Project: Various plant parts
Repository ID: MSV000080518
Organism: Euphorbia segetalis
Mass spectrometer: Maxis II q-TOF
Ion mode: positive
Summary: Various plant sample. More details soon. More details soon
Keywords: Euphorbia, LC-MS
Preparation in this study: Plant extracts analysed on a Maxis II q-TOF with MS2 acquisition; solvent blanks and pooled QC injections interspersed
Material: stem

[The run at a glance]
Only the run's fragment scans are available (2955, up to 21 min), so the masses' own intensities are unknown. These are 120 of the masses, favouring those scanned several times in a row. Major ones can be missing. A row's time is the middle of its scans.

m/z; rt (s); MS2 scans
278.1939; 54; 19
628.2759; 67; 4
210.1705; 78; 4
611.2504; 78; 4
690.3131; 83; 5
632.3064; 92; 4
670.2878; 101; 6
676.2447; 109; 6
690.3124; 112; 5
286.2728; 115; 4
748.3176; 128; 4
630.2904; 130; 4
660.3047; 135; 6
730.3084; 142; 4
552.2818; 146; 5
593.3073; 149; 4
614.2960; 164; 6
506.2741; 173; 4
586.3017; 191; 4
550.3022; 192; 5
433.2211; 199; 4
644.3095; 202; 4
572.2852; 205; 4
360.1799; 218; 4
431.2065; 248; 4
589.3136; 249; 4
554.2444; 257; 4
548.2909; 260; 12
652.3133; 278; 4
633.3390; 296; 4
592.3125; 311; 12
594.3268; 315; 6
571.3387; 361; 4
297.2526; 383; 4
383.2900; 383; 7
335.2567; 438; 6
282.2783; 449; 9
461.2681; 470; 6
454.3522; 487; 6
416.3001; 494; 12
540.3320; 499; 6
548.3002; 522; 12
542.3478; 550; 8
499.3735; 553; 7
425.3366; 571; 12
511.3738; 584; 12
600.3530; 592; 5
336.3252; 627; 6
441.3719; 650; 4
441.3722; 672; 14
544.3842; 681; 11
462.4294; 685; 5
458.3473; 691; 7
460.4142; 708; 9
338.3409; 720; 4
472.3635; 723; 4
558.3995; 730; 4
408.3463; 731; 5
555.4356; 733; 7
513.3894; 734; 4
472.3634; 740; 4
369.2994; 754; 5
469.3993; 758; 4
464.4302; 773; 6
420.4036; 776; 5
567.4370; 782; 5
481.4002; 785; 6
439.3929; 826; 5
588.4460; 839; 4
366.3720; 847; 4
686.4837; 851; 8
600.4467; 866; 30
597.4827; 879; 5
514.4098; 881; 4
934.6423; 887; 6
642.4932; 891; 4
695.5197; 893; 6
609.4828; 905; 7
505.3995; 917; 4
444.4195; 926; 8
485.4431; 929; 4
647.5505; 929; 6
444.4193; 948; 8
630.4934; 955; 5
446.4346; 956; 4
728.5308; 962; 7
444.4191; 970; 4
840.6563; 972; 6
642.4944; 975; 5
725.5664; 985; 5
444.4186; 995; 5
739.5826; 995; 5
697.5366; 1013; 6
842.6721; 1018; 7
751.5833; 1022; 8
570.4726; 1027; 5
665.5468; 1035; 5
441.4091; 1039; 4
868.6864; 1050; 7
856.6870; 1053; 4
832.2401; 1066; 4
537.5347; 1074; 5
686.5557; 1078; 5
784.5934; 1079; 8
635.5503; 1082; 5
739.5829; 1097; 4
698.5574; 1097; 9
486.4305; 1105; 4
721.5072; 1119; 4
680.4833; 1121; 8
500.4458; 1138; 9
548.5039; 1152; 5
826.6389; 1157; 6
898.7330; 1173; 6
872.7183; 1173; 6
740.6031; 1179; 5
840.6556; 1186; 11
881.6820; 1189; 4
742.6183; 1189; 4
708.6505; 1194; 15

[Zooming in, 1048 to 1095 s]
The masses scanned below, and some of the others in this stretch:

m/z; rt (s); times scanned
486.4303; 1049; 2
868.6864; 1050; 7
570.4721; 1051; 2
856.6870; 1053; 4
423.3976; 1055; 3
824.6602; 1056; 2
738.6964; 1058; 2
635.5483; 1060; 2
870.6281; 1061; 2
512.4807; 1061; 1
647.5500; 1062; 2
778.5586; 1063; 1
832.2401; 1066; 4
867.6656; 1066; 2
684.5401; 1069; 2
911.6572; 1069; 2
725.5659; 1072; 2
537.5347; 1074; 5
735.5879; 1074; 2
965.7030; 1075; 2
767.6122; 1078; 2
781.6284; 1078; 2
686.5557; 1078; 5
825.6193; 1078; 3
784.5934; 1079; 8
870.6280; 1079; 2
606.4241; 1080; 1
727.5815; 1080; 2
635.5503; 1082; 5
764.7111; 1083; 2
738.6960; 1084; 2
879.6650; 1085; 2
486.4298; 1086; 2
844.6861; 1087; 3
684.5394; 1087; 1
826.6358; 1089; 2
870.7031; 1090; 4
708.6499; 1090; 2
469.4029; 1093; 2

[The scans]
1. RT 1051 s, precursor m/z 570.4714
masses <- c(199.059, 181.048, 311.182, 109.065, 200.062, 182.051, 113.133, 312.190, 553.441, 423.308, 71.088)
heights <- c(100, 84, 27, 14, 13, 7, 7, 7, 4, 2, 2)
C33H64NO6+; most likely C33H60O6 as [M+NH4]+. No structure assigned.
Candidates for C33H60O6 [M+NH4]+, with the chance of each:
- tris(2-ethylhexyl) cyclohexane-1,2,4-tricarboxylate, CCCCC(CC)COC(=O)C1CCC(C(=O)OCC(CC)CCCC)C(C(=O)OCC(CC)CCCC)C1 (16%)
- tris(2-ethylhexyl) cyclohexane-1,2,3-tricarboxylate, CCCCC(CC)COC(=O)C1CCCC(C(=O)OCC(CC)CCCC)C1C(=O)OCC(CC)CCCC (9%)
- tris(2-ethylhexyl) cyclohexane-1,3,5-tricarboxylate, CCCCC(CC)COC(=O)C1CC(C(=O)OCC(CC)CCCC)CC(C(=O)OCC(CC)CCCC)C1 (7%)
- trioctyl cyclohexane-1,3,5-tricarboxylate, CCCCCCCCOC(=O)C1CC(C(=O)OCCCCCCCC)CC(C(=O)OCCCCCCCC)C1 (6%)
- tris(6-methylheptyl) cyclohexane-1,2,3-tricarboxylate, CC(C)CCCCCOC(=O)C1CCCC(C(=O)OCCCCCC(C)C)C1C(=O)OCCCCCC(C)C (5%)
- something else (57%)

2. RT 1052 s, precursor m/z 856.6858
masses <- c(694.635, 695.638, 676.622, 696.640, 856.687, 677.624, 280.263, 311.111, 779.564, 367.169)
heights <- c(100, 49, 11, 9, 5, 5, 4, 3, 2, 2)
Mass differences fit C6H10O5 to 694.635, C6H12O6 to 676.622. C49H94NO10+; most likely C49H93NO10 as [M+H]+. No structure assigned.
Candidates for C49H93NO10 [M+H]+, with the chance of each:
- gracilarioside, CCCCCCCCCCCCCCCCCCCCCCCC(O)C(=O)NC(COC1OC(CO)C(O)C(O)C1O)C(O)C(O)CC=CCCCCC1CC1CCCC (6%)
- something else (94%)

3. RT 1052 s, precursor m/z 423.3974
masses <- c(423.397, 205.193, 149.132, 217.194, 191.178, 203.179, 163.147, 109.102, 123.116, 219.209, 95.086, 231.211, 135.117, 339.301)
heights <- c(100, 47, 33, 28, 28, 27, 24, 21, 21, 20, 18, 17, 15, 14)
Ion formula probably C31H51+.

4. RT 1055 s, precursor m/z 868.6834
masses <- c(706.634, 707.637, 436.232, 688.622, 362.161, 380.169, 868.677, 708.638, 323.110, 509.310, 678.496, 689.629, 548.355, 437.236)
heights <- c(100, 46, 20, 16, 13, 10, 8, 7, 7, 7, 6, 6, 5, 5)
Mass differences fit C6H10O5 to 706.634, C6H12O6 to 688.622. Formula: undetermined. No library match.

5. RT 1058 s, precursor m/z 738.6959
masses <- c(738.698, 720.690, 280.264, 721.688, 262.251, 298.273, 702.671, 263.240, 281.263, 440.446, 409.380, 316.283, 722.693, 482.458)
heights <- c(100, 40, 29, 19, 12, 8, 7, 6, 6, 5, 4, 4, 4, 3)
Mass differences fit H2O to 720.690, 2 H2O to 702.671. C46H92NO5+; most likely C46H91NO5 as [M+H]+. No structure assigned.

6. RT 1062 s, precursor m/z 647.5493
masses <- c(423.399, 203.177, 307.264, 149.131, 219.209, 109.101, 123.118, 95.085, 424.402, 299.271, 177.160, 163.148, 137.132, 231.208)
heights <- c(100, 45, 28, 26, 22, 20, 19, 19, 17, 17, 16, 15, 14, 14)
Small ions: 163.148 C12H19+, 123.118 C9H15+. Formula: undetermined. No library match.

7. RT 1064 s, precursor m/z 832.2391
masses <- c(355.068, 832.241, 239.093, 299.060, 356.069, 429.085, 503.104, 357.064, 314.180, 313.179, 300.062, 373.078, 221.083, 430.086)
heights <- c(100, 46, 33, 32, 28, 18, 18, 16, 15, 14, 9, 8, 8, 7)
Likely siloxane background ion.

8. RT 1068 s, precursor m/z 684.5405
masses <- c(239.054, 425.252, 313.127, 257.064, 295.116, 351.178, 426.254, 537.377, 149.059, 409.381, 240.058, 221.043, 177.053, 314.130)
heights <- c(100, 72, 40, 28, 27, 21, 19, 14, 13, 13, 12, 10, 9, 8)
Ion formula probably C39H74NO8+.

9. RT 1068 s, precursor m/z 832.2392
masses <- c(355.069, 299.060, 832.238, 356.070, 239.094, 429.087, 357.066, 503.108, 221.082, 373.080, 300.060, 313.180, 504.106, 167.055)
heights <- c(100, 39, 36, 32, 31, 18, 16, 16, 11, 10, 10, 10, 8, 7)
Likely siloxane background ion.

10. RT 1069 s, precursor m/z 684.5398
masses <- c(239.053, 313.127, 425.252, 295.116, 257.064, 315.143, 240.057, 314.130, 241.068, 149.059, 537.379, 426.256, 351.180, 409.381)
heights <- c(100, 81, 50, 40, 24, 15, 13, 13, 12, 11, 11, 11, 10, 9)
Ion formula probably C39H74NO8+.

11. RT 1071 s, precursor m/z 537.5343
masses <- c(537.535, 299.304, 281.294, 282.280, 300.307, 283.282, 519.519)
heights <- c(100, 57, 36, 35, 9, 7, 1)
Tentatively N-[2-(hexadecanoylamino)ethyl]hexadecanamide, CCCCCCCCCCCCCCCC(=O)NCCNC(=O)CCCCCCCCCCCCCCC or a related isomer (C34H68N2O2, [M+H]+). Likely class: Fatty Acyls.

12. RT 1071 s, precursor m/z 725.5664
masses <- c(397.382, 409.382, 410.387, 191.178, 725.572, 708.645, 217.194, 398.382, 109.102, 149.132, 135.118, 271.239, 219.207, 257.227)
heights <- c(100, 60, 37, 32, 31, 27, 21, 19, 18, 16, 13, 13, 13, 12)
Small ions: 135.118 C10H15+, 109.102 C8H13+. Formula: undetermined. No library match.

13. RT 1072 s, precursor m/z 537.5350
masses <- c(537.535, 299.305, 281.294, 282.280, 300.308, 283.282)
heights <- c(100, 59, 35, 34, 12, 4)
Tentatively N-[2-(hexadecanoylamino)ethyl]hexadecanamide, CCCCCCCCCCCCCCCC(=O)NCCNC(=O)CCCCCCCCCCCCCCC or a related isomer (C34H68N2O2, [M+H]+).

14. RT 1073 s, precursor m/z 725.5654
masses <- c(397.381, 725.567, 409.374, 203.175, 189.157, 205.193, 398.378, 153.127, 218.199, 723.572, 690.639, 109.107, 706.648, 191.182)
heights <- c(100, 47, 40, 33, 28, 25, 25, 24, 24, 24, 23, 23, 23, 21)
Ion formula probably C46H77O6+. This ion alone may not settle the call. Some main peaks are unassigned, so the spectrum may be mixed.

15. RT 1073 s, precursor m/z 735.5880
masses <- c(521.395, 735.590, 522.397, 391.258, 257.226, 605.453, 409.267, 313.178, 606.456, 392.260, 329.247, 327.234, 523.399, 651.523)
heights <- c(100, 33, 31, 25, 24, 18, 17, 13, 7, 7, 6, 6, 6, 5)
Ion formula probably C43H79N2O7+.

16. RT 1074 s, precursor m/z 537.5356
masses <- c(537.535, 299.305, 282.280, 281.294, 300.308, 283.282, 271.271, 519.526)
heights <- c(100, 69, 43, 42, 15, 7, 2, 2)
Tentatively N-[2-(hexadecanoylamino)ethyl]hexadecanamide, CCCCCCCCCCCCCCCC(=O)NCCNC(=O)CCCCCCCCCCCCCCC or a related isomer (C34H68N2O2, [M+H]+).

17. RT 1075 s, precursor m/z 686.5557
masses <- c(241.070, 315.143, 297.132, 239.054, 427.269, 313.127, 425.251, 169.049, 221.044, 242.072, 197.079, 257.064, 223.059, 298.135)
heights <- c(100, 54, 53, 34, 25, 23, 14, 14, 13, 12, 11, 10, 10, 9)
Ion formula probably C39H76NO8+.

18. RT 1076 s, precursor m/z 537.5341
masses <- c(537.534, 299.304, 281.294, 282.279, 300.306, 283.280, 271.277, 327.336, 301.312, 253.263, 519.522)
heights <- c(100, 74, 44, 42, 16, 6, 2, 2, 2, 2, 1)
Tentatively N-[2-(hexadecanoylamino)ethyl]hexadecanamide, CCCCCCCCCCCCCCCC(=O)NCCNC(=O)CCCCCCCCCCCCCCC or a related isomer (C34H68N2O2, [M+H]+). Likely class: Fatty Acyls.

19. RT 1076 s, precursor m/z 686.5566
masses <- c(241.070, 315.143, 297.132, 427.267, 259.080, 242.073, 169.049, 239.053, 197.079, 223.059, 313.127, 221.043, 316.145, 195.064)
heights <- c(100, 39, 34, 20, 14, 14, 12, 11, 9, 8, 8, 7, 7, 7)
Ion formula probably C39H76NO8+.

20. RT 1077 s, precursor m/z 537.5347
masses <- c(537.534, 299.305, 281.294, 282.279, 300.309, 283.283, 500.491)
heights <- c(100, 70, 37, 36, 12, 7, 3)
Tentatively N-[2-(hexadecanoylamino)ethyl]hexadecanamide, CCCCCCCCCCCCCCCC(=O)NCCNC(=O)CCCCCCCCCCCCCCC or a related isomer (C34H68N2O2, [M+H]+).

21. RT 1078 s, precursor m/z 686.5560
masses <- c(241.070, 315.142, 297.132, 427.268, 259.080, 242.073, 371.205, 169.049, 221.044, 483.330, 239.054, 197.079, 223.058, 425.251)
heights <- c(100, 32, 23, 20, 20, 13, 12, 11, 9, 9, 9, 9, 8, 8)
Ion formula probably C39H76NO8+.

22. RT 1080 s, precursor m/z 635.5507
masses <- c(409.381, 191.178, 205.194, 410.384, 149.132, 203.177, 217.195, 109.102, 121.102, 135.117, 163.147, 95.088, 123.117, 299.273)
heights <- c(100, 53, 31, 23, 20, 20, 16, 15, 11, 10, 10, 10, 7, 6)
Ion formula probably C40H73O5+. What was isolated is the M+2 isotope of that ion.

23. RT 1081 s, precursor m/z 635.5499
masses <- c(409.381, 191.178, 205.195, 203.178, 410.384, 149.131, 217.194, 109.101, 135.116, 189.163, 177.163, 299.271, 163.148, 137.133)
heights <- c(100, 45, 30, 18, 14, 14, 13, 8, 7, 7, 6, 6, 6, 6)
Small ions: 137.133 C10H17+. Candidate ion formulas, none certain: C42H71N2O2+, score 0.08. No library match.

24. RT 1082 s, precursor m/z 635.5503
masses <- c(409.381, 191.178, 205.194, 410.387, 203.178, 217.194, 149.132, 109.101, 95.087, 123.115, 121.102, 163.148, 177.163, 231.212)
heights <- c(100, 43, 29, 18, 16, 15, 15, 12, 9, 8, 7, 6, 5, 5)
Small ions: 121.102 C9H13+, 95.087 C7H11+. Candidate ion formulas, none certain: C47H71+, score 0.09. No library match.

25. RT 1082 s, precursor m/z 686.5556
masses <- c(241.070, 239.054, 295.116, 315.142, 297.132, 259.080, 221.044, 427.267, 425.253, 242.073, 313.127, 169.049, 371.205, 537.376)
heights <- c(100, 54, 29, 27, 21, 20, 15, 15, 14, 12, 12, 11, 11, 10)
Ion formula probably C39H76NO8+.

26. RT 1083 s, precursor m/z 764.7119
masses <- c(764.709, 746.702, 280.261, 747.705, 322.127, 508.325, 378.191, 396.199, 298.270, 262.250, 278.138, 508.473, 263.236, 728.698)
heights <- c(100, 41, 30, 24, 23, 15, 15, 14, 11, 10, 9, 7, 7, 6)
Mass differences fit H2O to 746.702. Ion formula probably C48H94NO5+.

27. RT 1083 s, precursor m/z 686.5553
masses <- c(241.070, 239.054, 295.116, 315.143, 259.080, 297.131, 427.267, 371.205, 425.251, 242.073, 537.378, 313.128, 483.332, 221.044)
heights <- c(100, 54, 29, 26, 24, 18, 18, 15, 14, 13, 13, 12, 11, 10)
Ion formula probably C39H76NO8+.

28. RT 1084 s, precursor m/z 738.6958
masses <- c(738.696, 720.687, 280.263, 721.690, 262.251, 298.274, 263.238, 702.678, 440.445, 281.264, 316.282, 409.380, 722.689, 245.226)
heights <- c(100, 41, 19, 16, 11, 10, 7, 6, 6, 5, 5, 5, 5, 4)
Mass differences fit H2O to 720.687, 2 H2O to 702.678. C46H92NO5+; most likely C46H91NO5 as [M+H]+. No structure assigned.

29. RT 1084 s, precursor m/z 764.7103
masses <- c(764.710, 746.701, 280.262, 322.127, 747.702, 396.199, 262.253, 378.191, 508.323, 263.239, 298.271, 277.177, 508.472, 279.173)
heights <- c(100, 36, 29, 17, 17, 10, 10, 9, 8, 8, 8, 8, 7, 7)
Mass differences fit H2O to 746.701. Ion formula probably C48H94NO5+.

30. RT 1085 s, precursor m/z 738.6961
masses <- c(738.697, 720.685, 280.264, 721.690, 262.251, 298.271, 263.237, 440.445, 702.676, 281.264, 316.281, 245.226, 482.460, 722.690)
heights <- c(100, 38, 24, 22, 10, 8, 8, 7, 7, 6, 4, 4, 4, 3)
Mass differences fit H2O to 720.685, 2 H2O to 702.676. C46H92NO5+; most likely C46H91NO5 as [M+H]+. No structure assigned.

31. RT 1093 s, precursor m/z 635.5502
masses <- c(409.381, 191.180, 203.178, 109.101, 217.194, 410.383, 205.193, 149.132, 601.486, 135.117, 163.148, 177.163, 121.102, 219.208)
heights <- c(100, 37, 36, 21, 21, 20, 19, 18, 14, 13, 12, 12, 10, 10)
Small ions: 135.117 C10H15+, 121.102 C9H13+. Candidate ion formulas, none certain: C42H71N2O2+, score 0.09. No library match.

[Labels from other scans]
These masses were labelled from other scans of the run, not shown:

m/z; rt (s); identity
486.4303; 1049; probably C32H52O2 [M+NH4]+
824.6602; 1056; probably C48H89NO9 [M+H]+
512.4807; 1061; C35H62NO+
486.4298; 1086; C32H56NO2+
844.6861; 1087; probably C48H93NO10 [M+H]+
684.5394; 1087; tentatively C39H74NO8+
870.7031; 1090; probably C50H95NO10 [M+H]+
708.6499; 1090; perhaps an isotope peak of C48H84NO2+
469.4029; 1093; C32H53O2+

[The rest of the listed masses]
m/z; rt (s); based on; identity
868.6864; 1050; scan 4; unknown
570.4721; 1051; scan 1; probably C33H60O6 [M+NH4]+
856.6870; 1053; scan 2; probably C49H93NO10 [M+H]+
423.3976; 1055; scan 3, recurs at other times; tentatively C31H51+ (perhaps background, or a peak's tail)
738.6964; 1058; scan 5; probably C46H91NO5 [M+H]+
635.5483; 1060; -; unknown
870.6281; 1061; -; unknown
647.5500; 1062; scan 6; unknown
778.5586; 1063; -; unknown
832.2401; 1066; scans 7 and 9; probably a siloxane background ion
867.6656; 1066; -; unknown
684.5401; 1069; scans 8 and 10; tentatively C39H74NO8+
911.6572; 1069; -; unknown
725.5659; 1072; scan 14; tentatively C46H77O6+ (the spectrum may be mixed)
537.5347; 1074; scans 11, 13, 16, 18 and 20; tentatively N-[2-(hexadecanoylamino)ethyl]hexadecanamide or an isomer, C34H68N2O2 [M+H]+, usually a lab contaminant
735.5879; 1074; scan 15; tentatively C43H79N2O7+
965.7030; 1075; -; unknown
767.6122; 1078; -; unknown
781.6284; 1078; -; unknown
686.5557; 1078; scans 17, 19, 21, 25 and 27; tentatively C39H76NO8+
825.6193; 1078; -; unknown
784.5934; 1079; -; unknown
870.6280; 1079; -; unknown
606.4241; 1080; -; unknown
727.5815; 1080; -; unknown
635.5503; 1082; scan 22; perhaps an isotope peak of C40H73O5+
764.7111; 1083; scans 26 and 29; tentatively C48H94NO5+
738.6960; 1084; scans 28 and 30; probably C46H91NO5 [M+H]+
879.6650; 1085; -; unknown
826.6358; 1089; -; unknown